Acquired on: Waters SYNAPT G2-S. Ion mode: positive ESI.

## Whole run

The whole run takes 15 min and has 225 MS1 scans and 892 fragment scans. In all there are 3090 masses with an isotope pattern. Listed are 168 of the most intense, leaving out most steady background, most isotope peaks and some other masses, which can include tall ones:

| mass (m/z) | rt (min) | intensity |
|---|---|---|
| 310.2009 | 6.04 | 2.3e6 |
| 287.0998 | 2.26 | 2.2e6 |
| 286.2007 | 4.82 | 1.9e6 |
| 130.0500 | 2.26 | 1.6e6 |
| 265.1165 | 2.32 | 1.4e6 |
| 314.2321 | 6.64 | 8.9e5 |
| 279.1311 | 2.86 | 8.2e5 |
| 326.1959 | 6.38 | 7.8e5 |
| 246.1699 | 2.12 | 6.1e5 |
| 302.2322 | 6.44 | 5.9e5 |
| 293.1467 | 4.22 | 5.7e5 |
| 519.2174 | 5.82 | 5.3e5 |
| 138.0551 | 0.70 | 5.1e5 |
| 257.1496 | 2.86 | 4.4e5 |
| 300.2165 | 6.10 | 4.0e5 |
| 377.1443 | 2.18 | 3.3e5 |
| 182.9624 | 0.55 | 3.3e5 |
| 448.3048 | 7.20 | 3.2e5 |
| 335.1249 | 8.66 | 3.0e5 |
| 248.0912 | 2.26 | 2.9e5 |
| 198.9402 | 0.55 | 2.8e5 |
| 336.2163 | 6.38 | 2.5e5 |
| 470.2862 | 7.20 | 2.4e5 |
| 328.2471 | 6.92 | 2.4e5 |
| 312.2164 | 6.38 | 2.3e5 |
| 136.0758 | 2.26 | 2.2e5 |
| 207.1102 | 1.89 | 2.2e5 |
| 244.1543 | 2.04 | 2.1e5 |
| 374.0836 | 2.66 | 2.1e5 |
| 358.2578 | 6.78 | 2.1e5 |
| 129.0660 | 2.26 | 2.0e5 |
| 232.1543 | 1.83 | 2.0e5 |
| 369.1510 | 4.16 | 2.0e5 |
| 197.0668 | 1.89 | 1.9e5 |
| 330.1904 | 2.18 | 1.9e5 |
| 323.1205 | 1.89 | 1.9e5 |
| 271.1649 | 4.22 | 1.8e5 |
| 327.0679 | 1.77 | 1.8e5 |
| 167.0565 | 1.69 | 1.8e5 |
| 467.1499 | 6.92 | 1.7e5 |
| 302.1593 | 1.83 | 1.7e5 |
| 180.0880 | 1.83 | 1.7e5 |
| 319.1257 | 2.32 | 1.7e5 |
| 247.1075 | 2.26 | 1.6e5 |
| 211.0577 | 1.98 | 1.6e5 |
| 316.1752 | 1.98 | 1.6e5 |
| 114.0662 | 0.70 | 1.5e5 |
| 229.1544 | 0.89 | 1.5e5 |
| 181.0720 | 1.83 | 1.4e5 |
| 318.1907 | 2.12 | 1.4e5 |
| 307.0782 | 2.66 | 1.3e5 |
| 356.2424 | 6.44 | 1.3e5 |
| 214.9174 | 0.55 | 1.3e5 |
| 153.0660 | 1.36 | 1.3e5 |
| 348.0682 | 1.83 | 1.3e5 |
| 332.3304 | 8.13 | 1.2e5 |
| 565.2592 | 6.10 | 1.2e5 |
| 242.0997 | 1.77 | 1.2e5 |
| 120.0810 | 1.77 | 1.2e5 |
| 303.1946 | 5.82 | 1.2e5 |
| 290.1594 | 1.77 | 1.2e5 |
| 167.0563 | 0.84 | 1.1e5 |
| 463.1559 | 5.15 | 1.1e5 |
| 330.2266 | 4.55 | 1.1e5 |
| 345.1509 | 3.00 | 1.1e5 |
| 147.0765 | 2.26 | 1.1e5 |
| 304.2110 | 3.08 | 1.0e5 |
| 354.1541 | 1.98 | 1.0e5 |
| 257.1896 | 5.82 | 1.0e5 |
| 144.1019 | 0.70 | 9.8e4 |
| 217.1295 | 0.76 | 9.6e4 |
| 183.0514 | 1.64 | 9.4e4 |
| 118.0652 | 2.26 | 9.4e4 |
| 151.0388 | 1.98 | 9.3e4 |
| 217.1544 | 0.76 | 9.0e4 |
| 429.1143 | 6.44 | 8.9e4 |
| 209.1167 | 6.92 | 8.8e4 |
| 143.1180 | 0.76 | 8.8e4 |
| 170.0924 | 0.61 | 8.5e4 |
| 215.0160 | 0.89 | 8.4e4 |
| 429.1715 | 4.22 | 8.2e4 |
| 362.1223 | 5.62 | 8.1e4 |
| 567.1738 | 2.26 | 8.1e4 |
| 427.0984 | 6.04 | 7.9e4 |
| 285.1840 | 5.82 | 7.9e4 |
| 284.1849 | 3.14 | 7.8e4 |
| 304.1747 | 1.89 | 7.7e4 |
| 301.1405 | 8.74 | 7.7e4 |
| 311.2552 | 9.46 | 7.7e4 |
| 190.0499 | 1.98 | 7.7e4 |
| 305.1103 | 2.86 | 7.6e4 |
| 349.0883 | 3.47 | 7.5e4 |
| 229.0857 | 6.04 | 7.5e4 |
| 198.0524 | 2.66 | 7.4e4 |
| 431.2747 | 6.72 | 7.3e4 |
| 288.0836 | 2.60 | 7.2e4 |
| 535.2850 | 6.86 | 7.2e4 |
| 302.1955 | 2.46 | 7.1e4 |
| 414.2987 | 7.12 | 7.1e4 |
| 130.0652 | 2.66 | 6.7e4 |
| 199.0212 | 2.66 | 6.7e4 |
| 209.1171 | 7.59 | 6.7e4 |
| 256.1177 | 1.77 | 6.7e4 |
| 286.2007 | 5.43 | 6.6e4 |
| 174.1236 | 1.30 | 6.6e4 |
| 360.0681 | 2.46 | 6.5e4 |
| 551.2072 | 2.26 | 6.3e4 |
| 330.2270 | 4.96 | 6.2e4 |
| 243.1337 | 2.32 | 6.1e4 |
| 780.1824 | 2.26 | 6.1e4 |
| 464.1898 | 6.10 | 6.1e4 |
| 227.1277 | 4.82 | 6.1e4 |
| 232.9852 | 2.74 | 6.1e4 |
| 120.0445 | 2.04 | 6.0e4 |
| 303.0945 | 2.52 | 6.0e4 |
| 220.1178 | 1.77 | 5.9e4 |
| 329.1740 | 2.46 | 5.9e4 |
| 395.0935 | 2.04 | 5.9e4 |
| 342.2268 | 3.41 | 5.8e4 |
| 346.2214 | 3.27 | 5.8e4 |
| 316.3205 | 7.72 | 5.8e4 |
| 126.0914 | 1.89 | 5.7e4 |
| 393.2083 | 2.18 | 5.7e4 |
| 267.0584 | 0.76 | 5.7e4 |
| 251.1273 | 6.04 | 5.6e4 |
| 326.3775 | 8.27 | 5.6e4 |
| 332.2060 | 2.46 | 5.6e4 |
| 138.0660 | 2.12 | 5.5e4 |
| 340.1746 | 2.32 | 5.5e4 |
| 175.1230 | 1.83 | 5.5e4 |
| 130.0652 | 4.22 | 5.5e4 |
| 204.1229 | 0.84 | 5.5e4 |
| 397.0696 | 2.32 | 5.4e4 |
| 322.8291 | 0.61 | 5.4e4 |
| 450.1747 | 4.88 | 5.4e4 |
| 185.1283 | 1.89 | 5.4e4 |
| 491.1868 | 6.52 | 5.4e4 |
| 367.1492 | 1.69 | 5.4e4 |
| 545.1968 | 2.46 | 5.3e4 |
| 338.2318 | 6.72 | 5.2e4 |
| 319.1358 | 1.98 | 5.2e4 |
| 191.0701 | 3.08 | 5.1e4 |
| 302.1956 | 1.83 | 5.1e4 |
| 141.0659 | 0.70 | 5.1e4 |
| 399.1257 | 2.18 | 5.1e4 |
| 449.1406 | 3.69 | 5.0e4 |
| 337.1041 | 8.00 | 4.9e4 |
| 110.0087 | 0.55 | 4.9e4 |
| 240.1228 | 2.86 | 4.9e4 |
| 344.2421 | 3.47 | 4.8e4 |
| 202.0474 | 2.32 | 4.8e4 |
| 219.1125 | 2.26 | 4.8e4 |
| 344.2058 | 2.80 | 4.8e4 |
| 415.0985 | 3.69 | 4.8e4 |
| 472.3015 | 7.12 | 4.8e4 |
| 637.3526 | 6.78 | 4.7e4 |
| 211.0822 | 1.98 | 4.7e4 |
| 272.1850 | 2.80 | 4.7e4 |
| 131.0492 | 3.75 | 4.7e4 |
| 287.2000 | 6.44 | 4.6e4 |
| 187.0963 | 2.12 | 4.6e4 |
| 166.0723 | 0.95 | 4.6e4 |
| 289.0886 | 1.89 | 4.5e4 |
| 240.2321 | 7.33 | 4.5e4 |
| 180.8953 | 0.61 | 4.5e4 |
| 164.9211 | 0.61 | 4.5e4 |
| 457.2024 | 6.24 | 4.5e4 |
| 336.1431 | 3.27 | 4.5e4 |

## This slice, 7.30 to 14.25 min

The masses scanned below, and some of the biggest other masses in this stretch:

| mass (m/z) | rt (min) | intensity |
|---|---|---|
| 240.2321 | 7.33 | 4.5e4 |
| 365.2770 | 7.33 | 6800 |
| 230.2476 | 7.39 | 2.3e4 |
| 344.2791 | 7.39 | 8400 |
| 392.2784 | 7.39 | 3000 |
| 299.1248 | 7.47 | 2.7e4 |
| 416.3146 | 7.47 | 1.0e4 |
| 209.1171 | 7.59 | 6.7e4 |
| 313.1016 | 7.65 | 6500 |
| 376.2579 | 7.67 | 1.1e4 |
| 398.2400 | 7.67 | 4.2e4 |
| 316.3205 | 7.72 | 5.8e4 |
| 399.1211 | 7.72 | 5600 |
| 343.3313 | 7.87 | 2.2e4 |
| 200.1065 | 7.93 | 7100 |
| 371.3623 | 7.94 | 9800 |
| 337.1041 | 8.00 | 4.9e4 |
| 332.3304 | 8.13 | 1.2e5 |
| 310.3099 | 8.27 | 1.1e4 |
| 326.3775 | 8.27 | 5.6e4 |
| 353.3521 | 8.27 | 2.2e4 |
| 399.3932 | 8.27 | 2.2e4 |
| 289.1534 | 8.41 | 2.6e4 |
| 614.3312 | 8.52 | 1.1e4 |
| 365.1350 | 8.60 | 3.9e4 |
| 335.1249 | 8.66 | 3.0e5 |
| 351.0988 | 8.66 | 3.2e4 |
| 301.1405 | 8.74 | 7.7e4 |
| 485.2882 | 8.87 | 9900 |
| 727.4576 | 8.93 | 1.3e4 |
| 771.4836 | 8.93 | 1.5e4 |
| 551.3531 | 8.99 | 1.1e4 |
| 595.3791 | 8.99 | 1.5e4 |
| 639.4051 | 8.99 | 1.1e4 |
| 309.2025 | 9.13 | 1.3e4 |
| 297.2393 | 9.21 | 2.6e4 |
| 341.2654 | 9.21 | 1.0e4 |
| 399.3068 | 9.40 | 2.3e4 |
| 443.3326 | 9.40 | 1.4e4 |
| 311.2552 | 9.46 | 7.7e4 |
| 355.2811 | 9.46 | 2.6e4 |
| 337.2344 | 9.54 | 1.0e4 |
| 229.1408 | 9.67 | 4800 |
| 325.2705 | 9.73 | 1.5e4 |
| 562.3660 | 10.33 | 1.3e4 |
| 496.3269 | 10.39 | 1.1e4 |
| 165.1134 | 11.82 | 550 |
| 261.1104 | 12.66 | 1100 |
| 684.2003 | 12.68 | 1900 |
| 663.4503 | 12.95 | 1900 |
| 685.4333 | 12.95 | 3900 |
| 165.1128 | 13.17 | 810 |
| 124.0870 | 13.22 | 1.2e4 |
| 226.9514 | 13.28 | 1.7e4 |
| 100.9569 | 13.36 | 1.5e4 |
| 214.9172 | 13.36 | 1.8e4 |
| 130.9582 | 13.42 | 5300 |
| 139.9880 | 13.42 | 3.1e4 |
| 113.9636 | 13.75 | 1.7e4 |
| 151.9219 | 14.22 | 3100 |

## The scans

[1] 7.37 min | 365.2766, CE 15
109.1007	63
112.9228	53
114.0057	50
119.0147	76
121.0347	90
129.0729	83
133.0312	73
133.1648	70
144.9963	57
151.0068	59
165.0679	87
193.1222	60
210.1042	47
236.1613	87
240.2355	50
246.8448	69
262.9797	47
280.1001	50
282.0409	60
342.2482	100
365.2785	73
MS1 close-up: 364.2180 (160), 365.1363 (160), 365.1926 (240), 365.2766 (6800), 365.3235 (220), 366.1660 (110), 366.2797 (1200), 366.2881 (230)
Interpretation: Tentative composition C19H38N2NaO3+. Much of the strong signal is not assigned to this ion.

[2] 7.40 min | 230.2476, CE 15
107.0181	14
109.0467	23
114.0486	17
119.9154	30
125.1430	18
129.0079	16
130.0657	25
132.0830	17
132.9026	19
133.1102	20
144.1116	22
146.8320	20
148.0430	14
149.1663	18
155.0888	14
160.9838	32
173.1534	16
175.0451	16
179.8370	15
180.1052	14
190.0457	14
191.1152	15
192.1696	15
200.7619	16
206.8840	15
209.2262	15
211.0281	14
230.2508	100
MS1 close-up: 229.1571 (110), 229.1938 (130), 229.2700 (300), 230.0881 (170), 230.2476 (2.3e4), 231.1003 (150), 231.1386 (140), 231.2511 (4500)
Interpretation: Tentative composition C14H32NO+. Much of the strong signal is not assigned to this ion.

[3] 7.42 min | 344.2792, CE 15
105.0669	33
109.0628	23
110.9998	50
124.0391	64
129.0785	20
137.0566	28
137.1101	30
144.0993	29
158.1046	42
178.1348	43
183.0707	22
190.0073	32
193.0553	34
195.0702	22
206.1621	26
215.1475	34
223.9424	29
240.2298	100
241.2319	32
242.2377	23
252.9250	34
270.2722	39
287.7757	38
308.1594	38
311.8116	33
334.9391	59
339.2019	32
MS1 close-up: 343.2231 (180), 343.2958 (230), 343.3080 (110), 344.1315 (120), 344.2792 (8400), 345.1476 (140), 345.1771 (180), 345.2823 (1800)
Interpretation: Tentative composition C19H38NO4+. Much of the strong signal is not assigned to this ion.

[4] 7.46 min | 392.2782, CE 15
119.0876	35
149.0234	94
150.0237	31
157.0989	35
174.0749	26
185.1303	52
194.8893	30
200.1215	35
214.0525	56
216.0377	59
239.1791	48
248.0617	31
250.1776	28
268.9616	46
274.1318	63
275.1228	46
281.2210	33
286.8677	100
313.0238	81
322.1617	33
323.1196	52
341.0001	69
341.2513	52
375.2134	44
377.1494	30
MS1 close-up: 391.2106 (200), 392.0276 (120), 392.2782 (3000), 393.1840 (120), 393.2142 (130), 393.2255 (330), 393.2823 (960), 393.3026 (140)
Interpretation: Tentative composition C23H38NO4+. A better scan would help confirm this. Much of the strong signal is not assigned to this ion.

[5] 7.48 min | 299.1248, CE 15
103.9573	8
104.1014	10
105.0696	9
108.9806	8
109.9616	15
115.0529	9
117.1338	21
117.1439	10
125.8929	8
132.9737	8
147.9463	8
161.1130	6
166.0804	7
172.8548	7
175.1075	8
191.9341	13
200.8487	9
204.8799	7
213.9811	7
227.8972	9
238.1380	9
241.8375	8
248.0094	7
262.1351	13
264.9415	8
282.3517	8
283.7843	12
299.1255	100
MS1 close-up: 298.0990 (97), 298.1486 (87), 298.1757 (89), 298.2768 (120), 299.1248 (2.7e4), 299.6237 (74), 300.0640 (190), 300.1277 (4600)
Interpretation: Tentative composition C16H20NaO4+. This ion alone may not settle the call.

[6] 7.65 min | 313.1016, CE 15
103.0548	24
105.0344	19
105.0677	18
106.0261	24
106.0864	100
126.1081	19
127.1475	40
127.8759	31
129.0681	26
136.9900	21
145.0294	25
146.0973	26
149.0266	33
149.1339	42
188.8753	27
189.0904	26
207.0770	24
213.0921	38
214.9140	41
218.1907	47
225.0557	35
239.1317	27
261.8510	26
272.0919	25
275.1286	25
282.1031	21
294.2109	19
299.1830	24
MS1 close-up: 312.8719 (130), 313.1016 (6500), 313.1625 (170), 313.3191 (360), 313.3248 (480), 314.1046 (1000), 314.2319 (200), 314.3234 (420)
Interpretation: Fragments with one fitting formula: 146.0973 C10H12N+, 127.1475 C9H19+, 106.0864 C4H12NO2+, 103.0548 C8H7+. No formula scored well. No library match.

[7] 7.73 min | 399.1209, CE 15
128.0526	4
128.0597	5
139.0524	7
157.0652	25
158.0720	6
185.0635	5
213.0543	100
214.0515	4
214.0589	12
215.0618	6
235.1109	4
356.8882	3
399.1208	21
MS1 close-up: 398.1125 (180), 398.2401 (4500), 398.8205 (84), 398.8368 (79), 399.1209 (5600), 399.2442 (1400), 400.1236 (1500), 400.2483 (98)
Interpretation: Tentative formulas, best first: C17H23N2O7S+, score 0.14. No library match.

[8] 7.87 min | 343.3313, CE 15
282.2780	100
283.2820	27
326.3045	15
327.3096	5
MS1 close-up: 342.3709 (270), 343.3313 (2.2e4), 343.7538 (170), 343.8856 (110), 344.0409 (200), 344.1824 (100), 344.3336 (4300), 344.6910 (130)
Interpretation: Losses from the precursor: NH3 to 326.3045. Tentative formulas, best first: C20H43N2O2+, score 0.67. If right, neutral C20H42N2O2, [M+H]+. Under C20H43N2O2+: peaks explained: 326.3045 C20H40NO2+, 282.2780 C18H36NO+. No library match.

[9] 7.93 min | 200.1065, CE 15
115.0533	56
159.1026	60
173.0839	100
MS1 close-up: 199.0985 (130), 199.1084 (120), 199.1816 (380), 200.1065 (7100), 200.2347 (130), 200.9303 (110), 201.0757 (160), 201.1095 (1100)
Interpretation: Tentative composition C13H14NO+.
Peak formulas, by exact mass: 115.0533: C9H7+ (C4H7NO lost)

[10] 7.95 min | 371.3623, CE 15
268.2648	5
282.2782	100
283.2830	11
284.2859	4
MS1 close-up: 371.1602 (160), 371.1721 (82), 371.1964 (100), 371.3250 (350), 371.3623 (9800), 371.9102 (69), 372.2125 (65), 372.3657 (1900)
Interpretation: Tentative composition C22H47N2O2+. This ion alone may not settle the call.
Peak formulas, by exact mass: 268.2648: C17H34NO+ (C5H13NO lost) | 282.2782: C18H36NO+ (C4H11NO lost)

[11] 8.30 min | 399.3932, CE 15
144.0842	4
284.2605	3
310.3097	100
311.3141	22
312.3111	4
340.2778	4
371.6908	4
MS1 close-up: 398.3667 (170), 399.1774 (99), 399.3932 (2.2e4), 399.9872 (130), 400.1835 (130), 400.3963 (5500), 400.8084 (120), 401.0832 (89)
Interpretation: Tentative formulas, best first: C24H51N2O2+, score 0.11. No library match.

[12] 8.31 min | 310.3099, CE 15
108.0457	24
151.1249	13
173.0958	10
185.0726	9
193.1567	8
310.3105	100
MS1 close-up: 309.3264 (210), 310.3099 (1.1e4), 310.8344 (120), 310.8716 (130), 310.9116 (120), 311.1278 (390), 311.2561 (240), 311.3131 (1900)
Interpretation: Tentative composition C20H40NO+.

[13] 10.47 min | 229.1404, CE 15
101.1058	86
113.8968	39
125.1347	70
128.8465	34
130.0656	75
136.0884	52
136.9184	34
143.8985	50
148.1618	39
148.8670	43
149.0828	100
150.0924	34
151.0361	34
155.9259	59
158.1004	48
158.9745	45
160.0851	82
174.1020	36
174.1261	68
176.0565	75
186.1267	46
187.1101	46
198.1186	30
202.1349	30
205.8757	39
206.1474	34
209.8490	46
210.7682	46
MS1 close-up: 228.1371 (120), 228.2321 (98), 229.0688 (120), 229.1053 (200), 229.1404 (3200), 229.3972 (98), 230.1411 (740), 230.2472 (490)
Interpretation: No formula scored well. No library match.

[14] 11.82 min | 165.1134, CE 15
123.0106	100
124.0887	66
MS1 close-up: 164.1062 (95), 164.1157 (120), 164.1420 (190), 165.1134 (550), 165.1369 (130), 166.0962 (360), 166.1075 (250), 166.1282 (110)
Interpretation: Composition C8H13N4+; not identified further. A better scan would help confirm this. Much of the strong signal is not assigned to this ion. The spectrum may be mixed.

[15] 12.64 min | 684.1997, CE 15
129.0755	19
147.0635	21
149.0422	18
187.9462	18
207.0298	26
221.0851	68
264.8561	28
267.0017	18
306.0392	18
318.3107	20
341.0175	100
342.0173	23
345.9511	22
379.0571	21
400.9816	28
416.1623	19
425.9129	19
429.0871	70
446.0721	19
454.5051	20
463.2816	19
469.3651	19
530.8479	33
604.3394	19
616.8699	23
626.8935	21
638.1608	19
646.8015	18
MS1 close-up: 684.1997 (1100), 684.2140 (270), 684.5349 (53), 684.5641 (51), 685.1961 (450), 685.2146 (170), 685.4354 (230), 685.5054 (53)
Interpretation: Reads as siloxane background ion. A better scan would help confirm this.

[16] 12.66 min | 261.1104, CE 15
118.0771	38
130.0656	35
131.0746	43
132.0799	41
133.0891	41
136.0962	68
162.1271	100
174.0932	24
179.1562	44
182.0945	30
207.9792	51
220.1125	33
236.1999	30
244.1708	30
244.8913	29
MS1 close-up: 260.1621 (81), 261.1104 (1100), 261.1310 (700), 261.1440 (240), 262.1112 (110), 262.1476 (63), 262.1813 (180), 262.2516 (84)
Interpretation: Fragments with one fitting formula: 136.0962 C5H14NO3+, 130.0656 C9H8N+. Commonly read as 130.0656 (indole methylene), though other structures fit. No formula scored well. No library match. The spectrum may be mixed.

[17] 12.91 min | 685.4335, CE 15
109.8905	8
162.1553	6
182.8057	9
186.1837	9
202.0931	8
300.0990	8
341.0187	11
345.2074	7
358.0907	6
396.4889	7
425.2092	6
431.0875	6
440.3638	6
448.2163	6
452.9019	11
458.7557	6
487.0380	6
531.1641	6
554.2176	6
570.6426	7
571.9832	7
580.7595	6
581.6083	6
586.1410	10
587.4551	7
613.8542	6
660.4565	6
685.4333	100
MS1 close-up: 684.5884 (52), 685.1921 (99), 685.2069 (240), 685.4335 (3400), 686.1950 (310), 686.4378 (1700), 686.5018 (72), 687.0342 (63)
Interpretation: Composition C42H63NaO4P+; not identified further. This ion alone may not settle the call.

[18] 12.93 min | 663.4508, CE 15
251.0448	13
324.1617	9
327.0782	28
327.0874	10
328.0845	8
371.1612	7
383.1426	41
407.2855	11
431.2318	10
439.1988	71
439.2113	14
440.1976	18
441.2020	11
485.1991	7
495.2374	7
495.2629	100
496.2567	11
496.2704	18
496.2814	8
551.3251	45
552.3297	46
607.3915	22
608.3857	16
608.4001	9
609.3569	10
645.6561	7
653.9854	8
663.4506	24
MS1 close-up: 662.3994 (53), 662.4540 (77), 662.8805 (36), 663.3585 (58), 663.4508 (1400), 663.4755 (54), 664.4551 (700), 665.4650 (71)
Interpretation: Likely Tris(2,4-di-tert-butylphenyl)phosphate, CC(C)(C)c1ccc(OP(=O)(Oc2ccc(C(C)(C)C)cc2C(C)(C)C)Oc2ccc(C(C)(C)C)cc2C(C)(C)C)c(C(C)(C)C)c1 (C42H63O4P, [M+H]+). Class: Organic phosphoric acids and derivatives.
Ranked candidates for C42H63O4P [M+H]+: 0.79 Tris(2,4-di-tert-butylphenyl)phosphate, CC(C)(C)c1ccc(OP(=O)(Oc2ccc(C(C)(C)C)cc2C(C)(C)C)Oc2ccc(C(C)(C)C)cc2C(C)(C)C)c(C(C)(C)C)c1 | 0.21 none of these
Peak formulas, by exact mass: 251.0448: C12H12O4P+ | 383.1426: C22H24O4P+ | 431.2318: C25H36O4P+ | 495.2629: C30H40O4P+ (C12H24 lost) | 551.3251: C34H48O4P+ (C8H16 lost) | 607.3915: C38H56O4P+ (C4H8 lost) | 663.4506: precursor

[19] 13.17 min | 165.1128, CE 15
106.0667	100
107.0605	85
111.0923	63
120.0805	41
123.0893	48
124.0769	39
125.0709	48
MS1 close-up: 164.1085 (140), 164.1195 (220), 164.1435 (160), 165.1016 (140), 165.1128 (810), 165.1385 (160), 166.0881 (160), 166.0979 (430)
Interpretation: Tentative composition C8H13N4+. A better scan would help confirm this. The spectrum may be mixed.
Peak formulas, by exact mass: 106.0667: C7H8N+ (CH5N3 lost) | 107.0605: C6H7N2+ (C2H6N2 lost) | 111.0923: C6H11N2+ (C2H2N2 lost)

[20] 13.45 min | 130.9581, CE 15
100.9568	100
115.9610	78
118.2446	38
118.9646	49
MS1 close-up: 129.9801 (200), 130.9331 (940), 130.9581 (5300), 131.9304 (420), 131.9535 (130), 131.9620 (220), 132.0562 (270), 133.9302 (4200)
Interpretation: Reads as inorganic or metal-containing ion. A better scan would help confirm this.

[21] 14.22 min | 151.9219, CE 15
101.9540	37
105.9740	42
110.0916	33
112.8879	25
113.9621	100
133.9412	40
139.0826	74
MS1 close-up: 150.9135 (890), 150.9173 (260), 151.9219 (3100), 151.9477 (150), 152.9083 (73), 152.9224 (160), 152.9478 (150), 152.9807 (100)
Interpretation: Reads as inorganic or metal-containing ion. A better scan would help confirm this.

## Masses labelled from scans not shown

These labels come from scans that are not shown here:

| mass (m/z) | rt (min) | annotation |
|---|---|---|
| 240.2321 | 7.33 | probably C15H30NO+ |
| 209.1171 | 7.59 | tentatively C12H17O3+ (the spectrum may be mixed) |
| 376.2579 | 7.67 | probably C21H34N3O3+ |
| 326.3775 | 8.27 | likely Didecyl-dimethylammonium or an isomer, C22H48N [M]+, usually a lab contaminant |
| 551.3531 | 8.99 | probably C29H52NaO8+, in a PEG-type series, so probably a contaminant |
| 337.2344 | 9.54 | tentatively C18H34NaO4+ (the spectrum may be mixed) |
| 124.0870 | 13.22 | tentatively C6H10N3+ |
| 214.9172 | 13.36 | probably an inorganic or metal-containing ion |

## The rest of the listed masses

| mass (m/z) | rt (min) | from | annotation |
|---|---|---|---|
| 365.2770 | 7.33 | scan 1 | tentatively C19H38N2NaO3+ (the spectrum may be mixed) |
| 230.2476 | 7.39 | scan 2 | tentatively C14H32NO+ (the spectrum may be mixed) |
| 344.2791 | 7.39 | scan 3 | tentatively C19H38NO4+ (the spectrum may be mixed) |
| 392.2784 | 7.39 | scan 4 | tentatively C23H38NO4+ (the spectrum may be mixed) |
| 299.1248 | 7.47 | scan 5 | tentatively C16H20NaO4+ |
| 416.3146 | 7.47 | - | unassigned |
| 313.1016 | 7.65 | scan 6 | unassigned |
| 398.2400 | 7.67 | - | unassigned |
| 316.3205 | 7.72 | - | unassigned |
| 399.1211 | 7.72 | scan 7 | unassigned |
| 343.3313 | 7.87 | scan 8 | unassigned |
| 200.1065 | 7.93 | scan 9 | tentatively C13H14NO+ |
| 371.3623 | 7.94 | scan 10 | tentatively C22H47N2O2+ |
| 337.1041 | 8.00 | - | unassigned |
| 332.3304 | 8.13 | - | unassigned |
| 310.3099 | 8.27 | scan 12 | tentatively C20H40NO+ |
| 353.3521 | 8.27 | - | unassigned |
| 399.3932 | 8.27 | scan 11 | unassigned |
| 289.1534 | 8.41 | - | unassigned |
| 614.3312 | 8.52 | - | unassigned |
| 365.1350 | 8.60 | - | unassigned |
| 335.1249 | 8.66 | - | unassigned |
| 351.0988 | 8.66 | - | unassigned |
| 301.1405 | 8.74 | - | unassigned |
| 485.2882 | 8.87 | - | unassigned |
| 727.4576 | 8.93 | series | likely an ethoxylated polymer, in a series 44.026 Da apart in neutral mass |
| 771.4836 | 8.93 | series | likely an ethoxylated polymer, in a series 44.026 Da apart in neutral mass |
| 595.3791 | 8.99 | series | likely an ethoxylated polymer, in a series 44.026 Da apart in neutral mass |
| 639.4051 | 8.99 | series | likely an ethoxylated polymer, in a series 44.026 Da apart in neutral mass |
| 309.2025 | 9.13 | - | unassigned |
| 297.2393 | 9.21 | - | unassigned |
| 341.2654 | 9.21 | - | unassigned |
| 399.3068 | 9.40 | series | likely an ethoxylated polymer, in a series 44.026 Da apart in neutral mass |
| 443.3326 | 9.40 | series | likely an ethoxylated polymer, in a series 44.026 Da apart in neutral mass |
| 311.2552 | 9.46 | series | likely an ethoxylated polymer, in a series 44.026 Da apart in neutral mass |
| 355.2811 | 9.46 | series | likely an ethoxylated polymer, in a series 44.026 Da apart in neutral mass |
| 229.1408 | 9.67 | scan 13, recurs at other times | unassigned (perhaps background, or a peak's tail) |
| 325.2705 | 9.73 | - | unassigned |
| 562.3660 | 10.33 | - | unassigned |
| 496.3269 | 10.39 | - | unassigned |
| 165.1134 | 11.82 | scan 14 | probably C8H13N4+ (the spectrum may be mixed) |
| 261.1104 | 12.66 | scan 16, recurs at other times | unassigned (perhaps background, or a peak's tail) |
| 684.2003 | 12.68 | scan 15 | probably a siloxane background ion |
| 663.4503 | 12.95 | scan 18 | likely Tris(2,4-di-tert-butylphenyl)phosphate, C42H63O4P [M+H]+, usually a lab contaminant |
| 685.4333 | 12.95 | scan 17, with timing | probably [M+Na]+ of the molecule that gives 663.4503 (likely Tris(2,4-di-tert-butylphenyl)phosphate), usually a lab contaminant |
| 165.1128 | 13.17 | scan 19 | tentatively C8H13N4+ (the spectrum may be mixed) |
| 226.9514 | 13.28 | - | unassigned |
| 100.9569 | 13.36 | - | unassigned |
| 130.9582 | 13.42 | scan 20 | probably an inorganic or metal-containing ion |
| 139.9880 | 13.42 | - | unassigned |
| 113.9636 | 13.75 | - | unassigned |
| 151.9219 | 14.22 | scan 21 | probably an inorganic or metal-containing ion |

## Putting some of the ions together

- At 12.95 min, 2 masses probably come from one molecule, likely Tris(2,4-di-tert-butylphenyl)phosphate (C42H63O4P), usually a lab contaminant: 663.4503 [M+H]+ and 685.4333 [M+Na]+.